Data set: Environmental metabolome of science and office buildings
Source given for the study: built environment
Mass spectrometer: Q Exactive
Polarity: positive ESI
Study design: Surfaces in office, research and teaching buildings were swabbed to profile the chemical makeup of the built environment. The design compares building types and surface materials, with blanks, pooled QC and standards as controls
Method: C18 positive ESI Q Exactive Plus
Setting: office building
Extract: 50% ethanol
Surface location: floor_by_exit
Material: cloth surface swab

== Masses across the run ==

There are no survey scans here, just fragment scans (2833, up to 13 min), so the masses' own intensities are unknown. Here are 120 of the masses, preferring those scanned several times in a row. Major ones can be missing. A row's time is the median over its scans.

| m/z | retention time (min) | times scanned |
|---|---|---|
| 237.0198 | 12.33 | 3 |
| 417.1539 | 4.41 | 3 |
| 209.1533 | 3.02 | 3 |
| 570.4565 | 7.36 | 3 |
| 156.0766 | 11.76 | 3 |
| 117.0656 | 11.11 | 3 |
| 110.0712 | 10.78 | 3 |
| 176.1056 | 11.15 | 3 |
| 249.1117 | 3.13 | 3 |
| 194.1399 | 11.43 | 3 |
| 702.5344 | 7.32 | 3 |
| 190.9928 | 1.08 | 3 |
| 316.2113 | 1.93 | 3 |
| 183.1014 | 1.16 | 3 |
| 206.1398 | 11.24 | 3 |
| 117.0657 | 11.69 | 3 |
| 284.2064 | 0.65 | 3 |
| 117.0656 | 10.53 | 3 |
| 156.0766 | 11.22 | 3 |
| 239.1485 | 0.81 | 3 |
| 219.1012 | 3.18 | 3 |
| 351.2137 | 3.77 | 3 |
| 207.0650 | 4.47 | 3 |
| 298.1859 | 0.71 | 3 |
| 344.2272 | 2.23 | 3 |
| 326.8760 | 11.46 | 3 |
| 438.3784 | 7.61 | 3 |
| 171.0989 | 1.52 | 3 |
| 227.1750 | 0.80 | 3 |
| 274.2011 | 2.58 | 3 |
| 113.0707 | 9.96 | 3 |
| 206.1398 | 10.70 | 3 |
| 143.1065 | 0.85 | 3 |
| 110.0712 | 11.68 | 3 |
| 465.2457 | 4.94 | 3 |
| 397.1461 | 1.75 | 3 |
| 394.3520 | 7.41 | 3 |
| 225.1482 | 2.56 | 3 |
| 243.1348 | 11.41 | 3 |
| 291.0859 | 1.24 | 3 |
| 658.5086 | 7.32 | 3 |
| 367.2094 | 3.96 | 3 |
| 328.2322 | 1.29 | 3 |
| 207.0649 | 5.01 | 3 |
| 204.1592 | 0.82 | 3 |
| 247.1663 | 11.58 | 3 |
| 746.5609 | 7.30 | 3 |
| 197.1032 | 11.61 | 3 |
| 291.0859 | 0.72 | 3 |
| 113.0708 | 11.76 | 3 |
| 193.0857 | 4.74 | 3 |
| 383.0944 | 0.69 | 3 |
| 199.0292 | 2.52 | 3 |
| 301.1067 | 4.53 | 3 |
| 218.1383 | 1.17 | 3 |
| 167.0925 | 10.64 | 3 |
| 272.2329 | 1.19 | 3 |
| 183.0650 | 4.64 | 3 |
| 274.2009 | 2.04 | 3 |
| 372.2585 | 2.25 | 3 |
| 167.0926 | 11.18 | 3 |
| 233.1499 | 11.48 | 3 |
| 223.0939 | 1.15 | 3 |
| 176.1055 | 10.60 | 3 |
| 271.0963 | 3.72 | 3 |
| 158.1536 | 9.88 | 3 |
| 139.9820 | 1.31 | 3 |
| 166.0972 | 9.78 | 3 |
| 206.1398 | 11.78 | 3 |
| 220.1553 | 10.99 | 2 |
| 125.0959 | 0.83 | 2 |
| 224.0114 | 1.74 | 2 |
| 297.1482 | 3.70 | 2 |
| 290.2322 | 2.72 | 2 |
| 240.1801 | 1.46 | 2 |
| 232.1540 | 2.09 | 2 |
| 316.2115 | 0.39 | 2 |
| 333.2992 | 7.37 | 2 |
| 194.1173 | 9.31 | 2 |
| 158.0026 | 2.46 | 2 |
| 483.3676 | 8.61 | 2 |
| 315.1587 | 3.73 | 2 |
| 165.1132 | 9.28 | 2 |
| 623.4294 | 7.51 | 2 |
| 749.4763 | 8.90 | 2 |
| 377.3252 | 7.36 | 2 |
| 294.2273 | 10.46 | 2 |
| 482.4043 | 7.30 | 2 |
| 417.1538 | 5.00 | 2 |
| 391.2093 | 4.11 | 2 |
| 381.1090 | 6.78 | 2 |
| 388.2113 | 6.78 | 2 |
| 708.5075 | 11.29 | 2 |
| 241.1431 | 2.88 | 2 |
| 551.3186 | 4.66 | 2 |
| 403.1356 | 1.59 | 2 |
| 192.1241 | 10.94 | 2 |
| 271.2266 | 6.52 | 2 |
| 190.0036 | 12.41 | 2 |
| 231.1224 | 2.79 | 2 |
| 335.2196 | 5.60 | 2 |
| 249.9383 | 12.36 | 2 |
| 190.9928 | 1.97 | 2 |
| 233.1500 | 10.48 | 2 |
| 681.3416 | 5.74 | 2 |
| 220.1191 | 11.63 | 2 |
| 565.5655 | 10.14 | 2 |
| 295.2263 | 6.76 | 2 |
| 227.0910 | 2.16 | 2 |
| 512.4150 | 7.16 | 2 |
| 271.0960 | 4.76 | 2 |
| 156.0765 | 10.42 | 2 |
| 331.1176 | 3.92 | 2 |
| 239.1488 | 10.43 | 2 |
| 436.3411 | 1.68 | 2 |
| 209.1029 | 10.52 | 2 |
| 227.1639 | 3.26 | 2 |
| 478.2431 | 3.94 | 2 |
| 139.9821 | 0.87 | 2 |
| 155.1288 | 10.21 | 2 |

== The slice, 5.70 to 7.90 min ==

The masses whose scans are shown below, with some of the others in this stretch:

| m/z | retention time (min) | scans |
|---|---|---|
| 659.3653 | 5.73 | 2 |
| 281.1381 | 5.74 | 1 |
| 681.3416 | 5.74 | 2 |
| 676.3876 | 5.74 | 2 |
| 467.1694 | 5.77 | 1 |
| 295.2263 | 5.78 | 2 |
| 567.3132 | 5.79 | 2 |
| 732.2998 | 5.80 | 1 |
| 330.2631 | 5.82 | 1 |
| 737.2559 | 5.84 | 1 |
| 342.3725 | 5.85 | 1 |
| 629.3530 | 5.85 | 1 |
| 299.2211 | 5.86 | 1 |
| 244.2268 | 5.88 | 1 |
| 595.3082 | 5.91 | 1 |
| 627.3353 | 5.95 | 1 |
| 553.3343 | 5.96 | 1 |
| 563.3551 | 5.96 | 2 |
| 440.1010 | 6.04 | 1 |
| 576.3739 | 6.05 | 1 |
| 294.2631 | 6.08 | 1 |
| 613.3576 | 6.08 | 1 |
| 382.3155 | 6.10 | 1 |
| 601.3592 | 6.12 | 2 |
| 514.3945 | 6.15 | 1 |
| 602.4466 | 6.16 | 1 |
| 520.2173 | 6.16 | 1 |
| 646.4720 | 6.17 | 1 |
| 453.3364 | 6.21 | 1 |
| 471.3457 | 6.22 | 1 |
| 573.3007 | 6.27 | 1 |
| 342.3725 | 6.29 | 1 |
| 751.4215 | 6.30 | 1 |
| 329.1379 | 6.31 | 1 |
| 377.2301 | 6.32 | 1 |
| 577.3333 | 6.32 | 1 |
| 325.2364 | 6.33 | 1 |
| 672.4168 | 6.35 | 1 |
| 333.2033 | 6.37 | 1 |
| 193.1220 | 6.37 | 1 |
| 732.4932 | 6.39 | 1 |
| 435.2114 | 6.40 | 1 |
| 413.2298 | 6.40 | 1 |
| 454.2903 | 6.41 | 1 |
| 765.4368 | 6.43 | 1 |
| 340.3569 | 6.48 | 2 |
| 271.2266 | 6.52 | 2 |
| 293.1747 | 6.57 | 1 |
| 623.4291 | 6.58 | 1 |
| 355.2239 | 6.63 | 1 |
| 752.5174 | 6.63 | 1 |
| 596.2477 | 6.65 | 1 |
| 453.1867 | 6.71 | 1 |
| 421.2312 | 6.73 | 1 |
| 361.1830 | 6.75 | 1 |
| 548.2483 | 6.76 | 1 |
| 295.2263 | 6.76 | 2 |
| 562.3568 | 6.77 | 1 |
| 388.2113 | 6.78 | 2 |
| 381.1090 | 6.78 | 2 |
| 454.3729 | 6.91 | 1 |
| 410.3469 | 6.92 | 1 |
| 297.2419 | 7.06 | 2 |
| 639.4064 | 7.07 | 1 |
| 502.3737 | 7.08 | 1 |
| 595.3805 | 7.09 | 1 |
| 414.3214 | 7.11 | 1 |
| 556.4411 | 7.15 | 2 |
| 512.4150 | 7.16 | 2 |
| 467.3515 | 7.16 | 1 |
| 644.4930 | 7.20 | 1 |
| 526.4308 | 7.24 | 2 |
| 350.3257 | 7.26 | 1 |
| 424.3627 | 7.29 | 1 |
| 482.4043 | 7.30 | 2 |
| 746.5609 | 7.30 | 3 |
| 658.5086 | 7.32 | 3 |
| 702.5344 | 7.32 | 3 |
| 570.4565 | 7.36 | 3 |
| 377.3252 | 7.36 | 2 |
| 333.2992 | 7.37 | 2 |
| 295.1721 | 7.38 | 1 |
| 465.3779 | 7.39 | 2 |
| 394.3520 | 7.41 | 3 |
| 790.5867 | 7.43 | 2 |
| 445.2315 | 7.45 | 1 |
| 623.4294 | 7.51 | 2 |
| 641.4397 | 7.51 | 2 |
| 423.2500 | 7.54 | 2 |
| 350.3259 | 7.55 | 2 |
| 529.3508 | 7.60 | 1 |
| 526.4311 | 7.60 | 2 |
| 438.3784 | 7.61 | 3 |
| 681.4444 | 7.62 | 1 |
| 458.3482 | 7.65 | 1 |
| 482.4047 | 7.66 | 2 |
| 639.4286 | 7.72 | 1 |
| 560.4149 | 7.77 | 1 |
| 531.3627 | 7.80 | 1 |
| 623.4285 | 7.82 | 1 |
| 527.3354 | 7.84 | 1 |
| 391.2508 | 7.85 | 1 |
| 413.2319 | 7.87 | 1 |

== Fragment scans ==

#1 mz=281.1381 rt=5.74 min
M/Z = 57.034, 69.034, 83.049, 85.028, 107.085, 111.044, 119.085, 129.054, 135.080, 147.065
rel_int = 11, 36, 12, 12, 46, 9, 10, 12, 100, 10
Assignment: Ion formula C15H21O5+; adduct and structure open. Confidence 1.00.
Peaks: 147.065: C6H11O4+; 135.080: C9H11O+; 129.054: C6H9O3+; 119.085: C9H11+; 111.044: C6H7O2+; 107.085: C8H11+; 85.028: C4H5O2+; 83.049: C5H7O+; 69.034: C4H5O+; 57.034: C3H5O+
Ranked candidates for C15H22O6 [M+H-H2O]+: 0.27 Cc1ccc(C2OC(CO)C(O)C(C(O)CO)O2)cc1C; 0.09 Cc1ccc(C2OCC(O)C(C(O)C(O)CO)O2)cc1C; 0.07 Cc1ccc(C2OCC(O)C(C(O)C(O)CO)O2)c(C)c1; 0.57 something else

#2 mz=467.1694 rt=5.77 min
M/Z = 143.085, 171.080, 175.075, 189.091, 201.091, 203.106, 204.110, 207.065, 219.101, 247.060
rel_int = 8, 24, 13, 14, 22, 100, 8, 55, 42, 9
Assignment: Level 4: C26H27O8+.
Peaks: 247.060: C13H11O5+; 219.101: C13H15O3+; 207.065: C11H11O4+; 203.106: C13H15O2+; 201.091: C13H13O2+; 189.091: C12H13O2+; 175.075: C11H11O2+; 171.080: C12H11O+; 143.085: C11H11+

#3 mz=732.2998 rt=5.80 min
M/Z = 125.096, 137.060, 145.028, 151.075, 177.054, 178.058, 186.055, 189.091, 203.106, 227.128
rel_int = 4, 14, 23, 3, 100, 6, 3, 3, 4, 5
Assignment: Tentatively COc1cc(C=CC(=O)OCC(Cc2ccc(O)c(OC)c2)C(COC(=O)C=Cc2ccc(O)c(OC)c2)Cc2ccc(O)c(OC)c2)ccc1O (C40H42O12, [M+NH4]+). Confidence 0.63.
Peaks: 227.128: C12H19O4+; 177.054: C10H9O3+; 145.028: C9H5O2+; 137.060: C8H9O2+
Ranked candidates for C40H42O12 [M+NH4]+: 0.63 COc1cc(C=CC(=O)OCC(Cc2ccc(O)c(OC)c2)C(COC(=O)C=Cc2ccc(O)c(OC)c2)Cc2ccc(O)c(OC)c2)ccc1O; 0.07 COc1ccc(C=CC(=O)OCC(Cc2ccc(O)c(OC)c2)C(COC(=O)C=Cc2ccc(O)c(OC)c2)Cc2ccc(O)c(OC)c2)cc1O; 0.30 something else

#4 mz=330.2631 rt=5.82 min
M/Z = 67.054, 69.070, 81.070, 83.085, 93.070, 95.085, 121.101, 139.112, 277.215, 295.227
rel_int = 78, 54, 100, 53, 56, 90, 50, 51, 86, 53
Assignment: Ion formula C18H36NO4+; adduct and structure open. Confidence 1.00.
Peaks: 295.227: C18H31O3+; 277.215: C18H29O2+; 139.112: C9H15O+; 121.101: C9H13+; 95.085: C7H11+; 93.070: C7H9+; 83.085: C6H11+; 81.070: C6H9+; 69.070: C5H9+; 67.054: C5H7+

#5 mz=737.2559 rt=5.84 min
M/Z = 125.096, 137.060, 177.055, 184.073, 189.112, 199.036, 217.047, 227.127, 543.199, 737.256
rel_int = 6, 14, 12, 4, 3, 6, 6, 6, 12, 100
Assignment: Elutes with scan 3, and together they fit one molecule, C40H42O12, as [M+NH4]+ there and [M+Na]+ here. [M+Na]+ of C40H42O12; a weak lead is COc1cc(C=CC(=O)OCC(Cc2ccc(O)c(OC)c2)C(COC(=O)C=Cc2ccc(O)c(OC)c2)Cc2ccc(O)c(OC)c2)ccc1O or something close to it. Confidence 0.51.
Peaks: 737.256: C40H42NaO12+ (precursor); 227.127: C12H19O4+; 217.047: C10H10NaO4+; 199.036: C10H8NaO3+; 189.112: C9H17O4+; 177.055: C10H9O3+; 137.060: C8H9O2+; 125.096: C8H13O+
Ranked candidates for C40H42O12 [M+Na]+: 0.35 COc1cc(C=CC(=O)OCC(Cc2ccc(O)c(OC)c2)C(COC(=O)C=Cc2ccc(O)c(OC)c2)Cc2ccc(O)c(OC)c2)ccc1O; 0.65 something else

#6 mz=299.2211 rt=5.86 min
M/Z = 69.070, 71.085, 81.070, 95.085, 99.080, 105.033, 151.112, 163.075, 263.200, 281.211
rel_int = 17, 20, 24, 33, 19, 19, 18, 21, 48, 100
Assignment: Likely formula C17H30O4 ([M+H]+, ion C17H31O4+). Confidence 0.95.
Peaks: 281.211: C17H29O3+; 263.200: C17H27O2+; 163.075: C10H11O2+; 151.112: C10H15O+; 105.033: C7H5O+; 99.080: C6H11O+; 95.085: C7H11+; 81.070: C6H9+; 71.085: C5H11+; 69.070: C5H9+

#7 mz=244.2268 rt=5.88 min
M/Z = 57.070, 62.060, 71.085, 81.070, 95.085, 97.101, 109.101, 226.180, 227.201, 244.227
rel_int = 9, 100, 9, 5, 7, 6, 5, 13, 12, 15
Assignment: Fragments are those of a N-acylethanolamine. Mass fits NAE 12:0, C14H29NO2, as [M+H]+.
Peaks: 244.227: C14H30NO2+ (precursor); 227.201: C14H27O2+; 109.101: C8H13+; 97.101: C7H13+; 95.085: C7H11+; 81.070: C6H9+; 71.085: C5H11+; 62.060: C2H8NO+; 57.070: C4H9+

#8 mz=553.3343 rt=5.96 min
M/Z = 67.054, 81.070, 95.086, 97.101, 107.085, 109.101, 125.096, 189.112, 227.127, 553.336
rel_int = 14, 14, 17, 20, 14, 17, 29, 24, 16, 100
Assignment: Fragments with one fitting formula: 125.096 C8H13O+, 109.101 C8H13+, 107.085 C8H11+, 97.101 C7H13+, 95.086 C7H11+, 81.070 C6H9+, 67.054 C5H7+. Tentative formulas, best first: C28H50NaO9+ 0.29.

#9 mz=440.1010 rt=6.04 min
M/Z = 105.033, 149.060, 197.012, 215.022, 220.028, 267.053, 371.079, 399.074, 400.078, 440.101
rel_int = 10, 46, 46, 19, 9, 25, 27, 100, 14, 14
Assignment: Tentative formulas, best first: C14H27NNaO9S2+ 0.38.

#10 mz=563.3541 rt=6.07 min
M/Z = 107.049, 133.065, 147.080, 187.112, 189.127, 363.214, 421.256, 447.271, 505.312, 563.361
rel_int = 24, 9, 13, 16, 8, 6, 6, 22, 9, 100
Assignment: Fragments with one fitting formula: 107.049 C7H7O+. Tentative formulas, best first: C30H52NaO8+ 0.27.

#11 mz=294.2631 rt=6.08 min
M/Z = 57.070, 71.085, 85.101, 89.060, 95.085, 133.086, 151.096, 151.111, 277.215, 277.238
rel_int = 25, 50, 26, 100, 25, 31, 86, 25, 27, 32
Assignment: Likely formula C15H32O4 ([M+NH4]+, ion C15H36NO4+). Confidence 0.97.
Peaks: 151.111: C10H15O+; 151.096: C6H15O4+; 95.085: C7H11+; 85.101: C6H13+; 71.085: C5H11+; 57.070: C4H9+
Ranked candidates for C15H32O4 [M+NH4]+: 0.44 2-[2-(2-nonoxyethoxy)ethoxy]ethanol, CCCCCCCCCOCCOCCOCCO; 0.03 2-[2-[2-(6-methyloctoxy)ethoxy]ethoxy]ethanol, CCC(C)CCCCCOCCOCCOCCO; 0.53 something else

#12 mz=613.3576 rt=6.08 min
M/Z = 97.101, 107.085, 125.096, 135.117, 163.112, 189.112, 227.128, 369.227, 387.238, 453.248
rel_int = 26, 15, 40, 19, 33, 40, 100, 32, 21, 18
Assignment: Likely formula C32H52O11 ([M+H]+, ion C32H53O11+). Confidence 0.92.
Peaks: 453.248: C24H37O8+; 387.238: C20H35O7+; 369.227: C20H33O6+; 227.128: C12H19O4+; 189.112: C9H17O4+; 163.112: C11H15O+; 135.117: C10H15+; 125.096: C8H13O+; 107.085: C8H11+; 97.101: C7H13+

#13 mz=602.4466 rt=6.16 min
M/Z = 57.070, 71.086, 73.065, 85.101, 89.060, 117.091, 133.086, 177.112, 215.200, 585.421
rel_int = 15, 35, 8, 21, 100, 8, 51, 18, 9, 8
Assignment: Ion formula C29H64NO11+; adduct and structure open. Confidence 1.00.
Peaks: 585.421: C29H61O11+; 215.200: C13H27O2+; 177.112: C8H17O4+; 133.086: C6H13O3+; 117.091: C6H13O2+; 89.060: C4H9O2+; 85.101: C6H13+; 73.065: C4H9O+; 71.086: C5H11+; 57.070: C4H9+

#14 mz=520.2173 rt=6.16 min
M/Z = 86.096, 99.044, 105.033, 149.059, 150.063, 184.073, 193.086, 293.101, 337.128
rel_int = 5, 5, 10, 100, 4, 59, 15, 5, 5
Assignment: Level 4: C26H30O10 | [M+NH4]+.
Peaks: 337.128: C17H21O7+; 293.101: C15H17O6+; 193.086: C11H13O3+; 149.059: C9H9O2+; 105.033: C7H5O+; 99.044: C5H7O2+

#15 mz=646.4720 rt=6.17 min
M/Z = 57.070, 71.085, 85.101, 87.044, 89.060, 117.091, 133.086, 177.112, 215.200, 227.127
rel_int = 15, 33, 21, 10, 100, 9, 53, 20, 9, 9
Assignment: Ion formula C31H68NO12+; adduct and structure open. Confidence 1.00.
Peaks: 227.127: C12H19O4+; 215.200: C13H27O2+; 177.112: C8H17O4+; 133.086: C6H13O3+; 117.091: C6H13O2+; 89.060: C4H9O2+; 87.044: C4H7O2+; 85.101: C6H13+; 71.085: C5H11+; 57.070: C4H9+

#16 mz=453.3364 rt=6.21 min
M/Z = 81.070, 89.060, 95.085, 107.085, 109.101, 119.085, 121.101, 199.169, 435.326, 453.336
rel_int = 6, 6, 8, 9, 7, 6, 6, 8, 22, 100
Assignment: Ion formula C30H45O3+; adduct and structure open. Confidence 0.98.
Peaks: 453.336: C30H45O3+ (precursor); 435.326: C30H43O2+; 199.169: C12H23O2+; 121.101: C9H13+; 119.085: C9H11+; 109.101: C8H13+; 107.085: C8H11+; 95.085: C7H11+; 81.070: C6H9+

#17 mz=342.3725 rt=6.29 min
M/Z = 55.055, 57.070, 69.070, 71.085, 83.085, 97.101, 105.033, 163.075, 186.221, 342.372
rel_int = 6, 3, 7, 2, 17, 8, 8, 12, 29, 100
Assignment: Ion formula C22H48NO+; adduct and structure open. Confidence 0.99.
Peaks: 342.372: C22H48NO+ (precursor); 186.221: C12H28N+; 97.101: C7H13+; 83.085: C6H11+; 71.085: C5H11+; 69.070: C5H9+; 57.070: C4H9+; 55.055: C4H7+

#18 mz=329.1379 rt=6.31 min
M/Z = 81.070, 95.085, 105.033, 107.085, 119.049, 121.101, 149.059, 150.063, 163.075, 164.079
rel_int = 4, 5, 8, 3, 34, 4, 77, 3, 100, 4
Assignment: Ion formula C19H21O5+; adduct and structure open. Confidence 1.00.
Peaks: 163.075: C10H11O2+; 149.059: C9H9O2+; 119.049: C8H7O+; 105.033: C7H5O+; 95.085: C7H11+; 81.070: C6H9+

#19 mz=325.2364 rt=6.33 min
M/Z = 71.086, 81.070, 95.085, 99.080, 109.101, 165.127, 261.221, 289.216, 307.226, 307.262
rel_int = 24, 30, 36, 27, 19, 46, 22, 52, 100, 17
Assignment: Likely formula C19H32O4 ([M+H]+, ion C19H33O4+). Confidence 0.74.
Peaks: 307.226: C19H31O3+; 289.216: C19H29O2+; 261.221: C18H29O+; 165.127: C11H17O+; 109.101: C8H13+; 99.080: C6H11O+; 95.085: C7H11+; 81.070: C6H9+; 71.086: C5H11+

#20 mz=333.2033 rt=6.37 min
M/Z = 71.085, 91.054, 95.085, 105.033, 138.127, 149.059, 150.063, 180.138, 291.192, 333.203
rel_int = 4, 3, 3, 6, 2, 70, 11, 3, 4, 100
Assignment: Ion formula C18H30NaO4+; adduct and structure open. This ion alone may not settle the call. Confidence 0.96.
Peaks: 333.203: C18H30NaO4+ (precursor); 291.192: C16H28NaO3+; 149.059: C9H9O2+; 105.033: C7H5O+; 91.054: C7H7+; 71.085: C5H11+

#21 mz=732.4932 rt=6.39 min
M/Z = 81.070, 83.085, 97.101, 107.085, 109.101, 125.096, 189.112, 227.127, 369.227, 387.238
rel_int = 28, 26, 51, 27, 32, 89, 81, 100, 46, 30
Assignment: Fragments with one fitting formula: 125.096 C8H13O+, 109.101 C8H13+, 107.085 C8H11+, 97.101 C7H13+, 83.085 C6H11+, 81.070 C6H9+. Tentative formulas, best first: C35H76NO10P2+ 0.09.

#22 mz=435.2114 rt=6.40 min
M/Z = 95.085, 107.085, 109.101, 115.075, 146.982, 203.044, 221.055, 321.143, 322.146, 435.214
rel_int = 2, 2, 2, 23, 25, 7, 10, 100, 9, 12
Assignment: Likely formula C18H37O8P ([M+Na]+, ion C18H37NaO8P+). Confidence 0.96.
Peaks: 435.214: C18H37NaO8P+ (precursor); 321.143: C12H27NaO6P+; 221.055: C6H15NaO5P+; 203.044: C6H13NaO4P+; 146.982: C2H5NaO4P+; 115.075: C6H11O2+
Ranked candidates for C18H37O8P [M+Na]+: 0.11 bis(2-butoxyethyl) 2-(4-oxobutoxy)ethyl phosphate, CCCCOCCOP(=O)(OCCOCCCC)OCCOCCCC=O; 0.08 CCCCOCCOP(=O)(OCCOCCCC)OCCOC(=O)CCC (in silico); 0.03 CCCCOCCOP(=O)(OCCOCCCC)OCCOC(=O)C(C)C (in silico); 0.78 something else

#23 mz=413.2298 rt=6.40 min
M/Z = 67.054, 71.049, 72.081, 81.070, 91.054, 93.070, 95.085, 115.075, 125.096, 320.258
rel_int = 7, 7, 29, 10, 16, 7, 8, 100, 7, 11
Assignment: Appears at about the same time as scan 22, and together they fit one molecule, C18H37O8P, as [M+Na]+ there and [M+H]+ here. So this ion is probably C18H38O8P+.
Peaks: 125.096: C8H13O+; 115.075: C6H11O2+; 95.085: C7H11+; 93.070: C7H9+; 91.054: C7H7+; 81.070: C6H9+; 71.049: C4H7O+; 67.054: C5H7+

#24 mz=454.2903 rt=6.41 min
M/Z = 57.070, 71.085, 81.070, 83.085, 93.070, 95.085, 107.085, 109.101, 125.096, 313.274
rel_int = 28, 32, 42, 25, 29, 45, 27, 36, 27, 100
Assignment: Fragments are those of a lysophosphatidylethanolamine. Mass fits LPE 16:0, C21H44NO7P, as [M+H]+.
Peaks: 313.274: C19H37O3+; 125.096: C8H13O+; 109.101: C8H13+; 107.085: C8H11+; 95.085: C7H11+; 93.070: C7H9+; 83.085: C6H11+; 81.070: C6H9+; 71.085: C5H11+; 57.070: C4H9+

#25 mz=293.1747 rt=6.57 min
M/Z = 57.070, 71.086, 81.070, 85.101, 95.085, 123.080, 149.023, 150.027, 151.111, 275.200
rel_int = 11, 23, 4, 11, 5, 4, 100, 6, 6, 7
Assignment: Likely formula C17H24O4 ([M+H]+, ion C17H25O4+). Confidence 1.00.
Peaks: 151.111: C10H15O+; 149.023: C8H5O3+; 123.080: C8H11O+; 95.085: C7H11+; 85.101: C6H13+; 81.070: C6H9+; 71.086: C5H11+; 57.070: C4H9+

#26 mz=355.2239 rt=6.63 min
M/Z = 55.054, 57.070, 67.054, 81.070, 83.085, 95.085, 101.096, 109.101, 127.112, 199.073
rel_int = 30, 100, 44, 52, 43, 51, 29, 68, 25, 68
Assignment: Likely formula C16H35O6P ([M+H]+, ion C16H36O6P+). Confidence 0.86.
Peaks: 199.073: C6H16O5P+; 127.112: C8H15O+; 109.101: C8H13+; 101.096: C6H13O+; 95.085: C7H11+; 83.085: C6H11+; 81.070: C6H9+; 67.054: C5H7+; 57.070: C4H9+; 55.054: C4H7+
Ranked candidates for C16H35O6P [M+H]+: 0.21 CCCCOCCOP(=O)(OCCCC)OCCOCCCC (in silico); 0.79 something else

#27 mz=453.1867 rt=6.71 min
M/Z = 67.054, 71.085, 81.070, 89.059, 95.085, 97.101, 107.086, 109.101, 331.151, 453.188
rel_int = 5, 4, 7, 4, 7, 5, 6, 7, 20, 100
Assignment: Likely formula C24H30O7 ([M+Na]+, ion C24H30NaO7+). Confidence 0.85.
Peaks: 453.188: C24H30NaO7+ (precursor); 331.151: C17H24NaO5+; 109.101: C8H13+; 107.086: C8H11+; 97.101: C7H13+; 95.085: C7H11+; 81.070: C6H9+; 71.085: C5H11+; 67.054: C5H7+

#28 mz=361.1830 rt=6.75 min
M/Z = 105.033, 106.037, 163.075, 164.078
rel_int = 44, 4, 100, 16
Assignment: [M+NH4]+ of C20H22O5; a weak lead is Di(propylene glycol) dibenzoate, CC(COCC(C)OC(=O)c1ccccc1)OC(=O)c1ccccc1 or something close to it. What was isolated is the M+1 isotope of that ion. Confidence 0.58.

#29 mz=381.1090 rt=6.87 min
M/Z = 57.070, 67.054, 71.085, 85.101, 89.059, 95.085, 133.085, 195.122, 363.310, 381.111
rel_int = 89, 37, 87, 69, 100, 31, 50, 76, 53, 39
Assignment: Fragments with one fitting formula: 133.085 C6H13O3+, 95.085 C7H11+, 89.059 C4H9O2+, 85.101 C6H13+, 71.085 C5H11+, 67.054 C5H7+, 57.070 C4H9+. Tentative formulas, best first: C18H22O7P+ 0.18.

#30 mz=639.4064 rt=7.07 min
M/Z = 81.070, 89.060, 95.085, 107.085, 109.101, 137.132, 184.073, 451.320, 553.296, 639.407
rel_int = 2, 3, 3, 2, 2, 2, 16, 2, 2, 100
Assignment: Fragments with one fitting formula: 137.132 C10H17+, 109.101 C8H13+, 107.085 C8H11+, 95.085 C7H11+, 89.060 C4H9O2+, 81.070 C6H9+.

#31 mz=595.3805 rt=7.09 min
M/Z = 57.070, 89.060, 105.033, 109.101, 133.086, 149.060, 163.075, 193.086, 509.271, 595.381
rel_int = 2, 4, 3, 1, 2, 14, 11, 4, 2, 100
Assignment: Ion formula probably C31H56NaO9+. Confidence 0.71.
Peaks: 595.381: C31H56NaO9+ (precursor); 509.271: C25H42NaO9+; 193.086: C11H13O3+; 163.075: C10H11O2+; 149.060: C9H9O2+; 109.101: C8H13+; 105.033: C7H5O+; 57.070: C4H9+
Ranked candidates for C31H56O9 [M+Na]+: 0.20 CCCCCCC(C)(C)c1ccc(OCCOCCOCCOCCOCCOCCOCCOCCO)cc1; 0.04 CCCCCCCCCc1ccc(OCCOCCOCCOCCOCCOCCOCCOCCO)cc1; 0.03 CCC(C)(C)CC(C)(C)c1ccc(OCCOCCOCCOCCOCCOCCOCCOCCO)cc1 (in silico); 0.73 something else

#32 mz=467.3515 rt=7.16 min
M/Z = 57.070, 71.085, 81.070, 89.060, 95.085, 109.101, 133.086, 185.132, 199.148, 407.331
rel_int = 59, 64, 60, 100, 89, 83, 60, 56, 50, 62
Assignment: Ion formula probably C31H47O3+. This spectrum alone may not be enough to confirm it. Confidence 0.69.
Peaks: 407.331: C29H43O+; 199.148: C15H19+; 185.132: C14H17+; 109.101: C8H13+; 95.085: C7H11+; 81.070: C6H9+; 71.085: C5H11+; 57.070: C4H9+

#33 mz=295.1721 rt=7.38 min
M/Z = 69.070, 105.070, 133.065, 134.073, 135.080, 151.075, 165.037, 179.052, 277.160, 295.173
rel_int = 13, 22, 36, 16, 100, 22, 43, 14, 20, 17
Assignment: Ion formula probably C17H27O2S+. A better scan would help confirm this. Confidence 0.78.
Peaks: 295.173: C17H27O2S+ (precursor); 179.052: C10H11OS+; 165.037: C9H9OS+; 151.075: C9H11O2+; 135.080: C9H11O+; 134.073: C9H10O+•; 133.065: C9H9O+; 105.070: C8H9+; 69.070: C5H9+

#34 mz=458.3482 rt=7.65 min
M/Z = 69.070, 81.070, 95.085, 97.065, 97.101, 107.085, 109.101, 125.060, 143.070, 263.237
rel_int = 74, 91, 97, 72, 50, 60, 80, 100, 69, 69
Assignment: Likely formula C25H44O6 ([M+NH4]+, ion C25H48NO6+). Confidence 0.79.
Peaks: 263.237: C18H31O+; 143.070: C7H11O3+; 125.060: C7H9O2+; 109.101: C8H13+; 107.085: C8H11+; 97.101: C7H13+; 97.065: C6H9O+; 95.085: C7H11+; 81.070: C6H9+; 69.070: C5H9+

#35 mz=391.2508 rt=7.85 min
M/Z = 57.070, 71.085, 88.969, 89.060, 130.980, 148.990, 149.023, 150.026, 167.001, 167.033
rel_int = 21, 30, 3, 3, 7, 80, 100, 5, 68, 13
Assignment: Ion formula probably C20H39O5S+. This spectrum alone may not be enough to confirm it. Confidence 0.52.
Peaks: 167.001: C4H7O5S+; 148.990: C4H5O4S+; 130.980: C4H3O3S+; 71.085: C5H11+; 57.070: C4H9+

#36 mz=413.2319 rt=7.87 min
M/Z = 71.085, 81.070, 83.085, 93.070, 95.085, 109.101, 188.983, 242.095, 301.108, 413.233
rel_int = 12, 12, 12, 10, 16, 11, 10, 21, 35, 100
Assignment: Fragments with one fitting formula: 109.101 C8H13+, 95.085 C7H11+, 93.070 C7H9+, 83.085 C6H11+, 81.070 C6H9+, 71.085 C5H11+.

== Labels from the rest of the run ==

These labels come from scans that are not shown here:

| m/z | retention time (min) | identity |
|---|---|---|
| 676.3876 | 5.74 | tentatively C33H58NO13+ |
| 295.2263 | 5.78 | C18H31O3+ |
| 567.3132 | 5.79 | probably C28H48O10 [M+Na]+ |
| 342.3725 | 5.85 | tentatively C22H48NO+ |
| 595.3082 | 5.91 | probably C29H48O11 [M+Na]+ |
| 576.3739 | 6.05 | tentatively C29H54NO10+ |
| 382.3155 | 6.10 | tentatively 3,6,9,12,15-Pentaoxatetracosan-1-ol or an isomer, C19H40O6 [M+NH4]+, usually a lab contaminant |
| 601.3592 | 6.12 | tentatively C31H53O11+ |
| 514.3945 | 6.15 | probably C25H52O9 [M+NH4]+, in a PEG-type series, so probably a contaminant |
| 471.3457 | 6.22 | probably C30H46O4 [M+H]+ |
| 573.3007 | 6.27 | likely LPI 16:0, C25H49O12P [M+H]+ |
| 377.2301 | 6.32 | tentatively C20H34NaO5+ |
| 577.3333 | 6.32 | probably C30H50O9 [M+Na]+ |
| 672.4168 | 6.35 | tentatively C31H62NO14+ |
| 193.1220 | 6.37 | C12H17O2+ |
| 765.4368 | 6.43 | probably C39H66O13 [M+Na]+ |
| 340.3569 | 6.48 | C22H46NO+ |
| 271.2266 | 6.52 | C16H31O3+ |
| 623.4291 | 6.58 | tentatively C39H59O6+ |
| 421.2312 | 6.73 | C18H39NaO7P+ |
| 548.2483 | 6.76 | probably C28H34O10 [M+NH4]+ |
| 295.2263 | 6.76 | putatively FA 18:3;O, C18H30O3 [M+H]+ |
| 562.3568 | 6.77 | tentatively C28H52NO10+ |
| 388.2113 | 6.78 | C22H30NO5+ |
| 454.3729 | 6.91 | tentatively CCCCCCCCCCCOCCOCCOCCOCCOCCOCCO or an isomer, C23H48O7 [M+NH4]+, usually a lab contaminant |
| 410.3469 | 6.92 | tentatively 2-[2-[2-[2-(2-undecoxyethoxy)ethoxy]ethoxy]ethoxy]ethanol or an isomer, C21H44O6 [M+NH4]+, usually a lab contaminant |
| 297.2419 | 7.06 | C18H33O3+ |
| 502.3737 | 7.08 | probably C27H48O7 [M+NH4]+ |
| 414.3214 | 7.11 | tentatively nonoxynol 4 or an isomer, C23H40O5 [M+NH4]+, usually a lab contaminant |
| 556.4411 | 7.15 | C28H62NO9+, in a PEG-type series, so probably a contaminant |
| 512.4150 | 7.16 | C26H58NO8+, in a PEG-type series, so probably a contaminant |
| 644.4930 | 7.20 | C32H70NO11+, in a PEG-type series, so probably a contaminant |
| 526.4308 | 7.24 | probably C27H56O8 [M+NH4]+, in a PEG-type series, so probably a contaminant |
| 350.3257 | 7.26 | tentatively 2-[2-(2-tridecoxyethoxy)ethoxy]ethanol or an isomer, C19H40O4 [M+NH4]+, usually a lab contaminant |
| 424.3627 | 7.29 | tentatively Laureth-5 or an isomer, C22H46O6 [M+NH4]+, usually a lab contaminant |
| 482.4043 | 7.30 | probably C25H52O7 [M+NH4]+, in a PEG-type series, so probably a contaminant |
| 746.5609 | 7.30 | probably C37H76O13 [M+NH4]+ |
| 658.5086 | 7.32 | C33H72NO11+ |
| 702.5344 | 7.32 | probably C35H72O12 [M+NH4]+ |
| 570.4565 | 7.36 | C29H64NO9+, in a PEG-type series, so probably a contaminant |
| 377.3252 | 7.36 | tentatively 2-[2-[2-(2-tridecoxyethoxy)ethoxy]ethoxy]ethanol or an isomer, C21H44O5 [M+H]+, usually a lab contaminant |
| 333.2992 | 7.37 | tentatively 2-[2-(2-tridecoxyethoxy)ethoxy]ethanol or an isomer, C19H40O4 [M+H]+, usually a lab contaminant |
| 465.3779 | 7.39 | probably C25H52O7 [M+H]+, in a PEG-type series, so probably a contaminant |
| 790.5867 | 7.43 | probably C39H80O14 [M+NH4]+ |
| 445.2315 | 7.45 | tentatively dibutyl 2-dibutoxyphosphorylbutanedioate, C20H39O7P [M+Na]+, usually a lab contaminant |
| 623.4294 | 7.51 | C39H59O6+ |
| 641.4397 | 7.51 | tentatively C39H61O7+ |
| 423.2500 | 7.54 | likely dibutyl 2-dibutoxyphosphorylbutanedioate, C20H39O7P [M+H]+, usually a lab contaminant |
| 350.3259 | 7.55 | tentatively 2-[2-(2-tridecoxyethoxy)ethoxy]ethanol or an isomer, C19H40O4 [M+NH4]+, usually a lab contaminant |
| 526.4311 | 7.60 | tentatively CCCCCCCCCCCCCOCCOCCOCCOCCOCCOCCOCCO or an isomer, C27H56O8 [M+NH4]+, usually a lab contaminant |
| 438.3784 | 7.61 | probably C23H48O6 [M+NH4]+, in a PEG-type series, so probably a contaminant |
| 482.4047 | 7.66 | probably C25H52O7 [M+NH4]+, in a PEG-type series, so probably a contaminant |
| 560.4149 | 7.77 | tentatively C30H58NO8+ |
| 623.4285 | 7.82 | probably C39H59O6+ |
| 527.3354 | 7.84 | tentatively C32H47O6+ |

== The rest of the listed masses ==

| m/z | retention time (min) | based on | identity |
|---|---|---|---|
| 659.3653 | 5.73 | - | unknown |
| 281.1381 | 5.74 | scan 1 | C15H21O5+ |
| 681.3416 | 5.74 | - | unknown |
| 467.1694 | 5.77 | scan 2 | C26H27O8+ |
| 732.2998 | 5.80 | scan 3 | tentatively COc1cc(C=CC(=O)OCC(Cc2ccc(O)c(OC)c2)C(COC(=O)C=Cc2ccc(O)c(OC)c2)Cc2ccc(O)c(OC)c2)ccc1O, C40H42O12 [M+NH4]+ |
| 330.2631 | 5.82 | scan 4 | C18H36NO4+ |
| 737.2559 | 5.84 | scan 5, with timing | probably [M+Na]+ of the molecule that gives 732.2998 (C40H42O12) |
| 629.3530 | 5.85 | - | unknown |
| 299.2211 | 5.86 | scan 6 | probably C17H30O4 [M+H]+ |
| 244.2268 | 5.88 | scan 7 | NAE 12:0, C14H29NO2 [M+H]+ |
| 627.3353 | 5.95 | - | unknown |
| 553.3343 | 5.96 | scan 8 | unknown |
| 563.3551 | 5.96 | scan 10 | unknown |
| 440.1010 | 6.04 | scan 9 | unknown |
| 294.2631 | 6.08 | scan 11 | probably C15H32O4 [M+NH4]+ |
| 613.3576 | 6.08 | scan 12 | probably C32H52O11 [M+H]+ |
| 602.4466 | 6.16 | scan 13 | C29H64NO11+, in a PEG-type series, so probably a contaminant |
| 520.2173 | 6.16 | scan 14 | probably C26H30O10 [M+NH4]+ |
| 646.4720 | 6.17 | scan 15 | C31H68NO12+, in a PEG-type series, so probably a contaminant |
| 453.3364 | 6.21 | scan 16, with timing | probably [M+H-H2O]+ of the molecule that gives 471.3457 (C30H46O4) |
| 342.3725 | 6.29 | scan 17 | C22H48NO+ |
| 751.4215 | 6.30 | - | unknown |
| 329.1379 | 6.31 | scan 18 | C19H21O5+ |
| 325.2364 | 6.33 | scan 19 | probably C19H32O4 [M+H]+ |
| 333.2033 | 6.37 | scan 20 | probably C18H30NaO4+ |
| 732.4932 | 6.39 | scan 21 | unknown |
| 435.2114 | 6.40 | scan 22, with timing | probably [M+Na]+ of the molecule that gives 413.2298 (C18H37O8P) |
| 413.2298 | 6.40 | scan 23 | probably C18H37O8P [M+H]+ |
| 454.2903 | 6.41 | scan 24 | LPE 16:0, C21H44NO7P [M+H]+ |
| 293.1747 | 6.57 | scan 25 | probably C17H24O4 [M+H]+ |
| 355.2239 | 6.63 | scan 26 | probably C16H35O6P [M+H]+ |
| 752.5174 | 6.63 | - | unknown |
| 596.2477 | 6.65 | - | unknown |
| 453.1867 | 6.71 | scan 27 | probably C24H30O7 [M+Na]+ |
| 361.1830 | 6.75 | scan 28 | perhaps an isotope peak of C20H26NO5+ |
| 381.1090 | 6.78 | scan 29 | unknown |
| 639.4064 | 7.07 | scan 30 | unknown |
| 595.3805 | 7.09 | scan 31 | tentatively C31H56NaO9+ |
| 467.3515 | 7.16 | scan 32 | tentatively C31H47O3+ |
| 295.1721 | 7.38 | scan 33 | tentatively C17H27O2S+ |
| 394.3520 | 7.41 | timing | probably [M+NH4]+ of the molecule that gives 377.3252 (C21H44O5), usually a lab contaminant |
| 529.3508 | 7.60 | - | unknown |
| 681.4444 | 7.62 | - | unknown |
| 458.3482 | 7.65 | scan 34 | probably C25H44O6 [M+NH4]+ |
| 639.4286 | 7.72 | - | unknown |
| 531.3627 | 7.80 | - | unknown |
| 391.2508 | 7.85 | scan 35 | tentatively C20H39O5S+ |
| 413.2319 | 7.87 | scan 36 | unknown |

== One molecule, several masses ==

- At 5.80 min, 2 masses probably come from one molecule, tentatively COc1cc(C=CC(=O)OCC(Cc2ccc(O)c(OC)c2)C(COC(=O)C=Cc2ccc(O)c(OC)c2)Cc2ccc(O)c(OC)c2)ccc1O (C40H42O12): 732.2998 [M+NH4]+ and 737.2559 [M+Na]+.
- At 6.22 min, 2 masses probably come from one molecule, C30H46O4: 471.3457 [M+H]+ and 453.3364 [M+H-H2O]+.
- At 6.40 min, 2 masses probably come from one molecule, C18H37O8P: 413.2298 [M+H]+ and 435.2114 [M+Na]+.
- At 7.36 min, 2 masses probably come from one molecule, tentatively 2-[2-[2-(2-tridecoxyethoxy)ethoxy]ethoxy]ethanol or an isomer (C21H44O5), usually a lab contaminant: 377.3252 [M+H]+ and 394.3520 [M+NH4]+.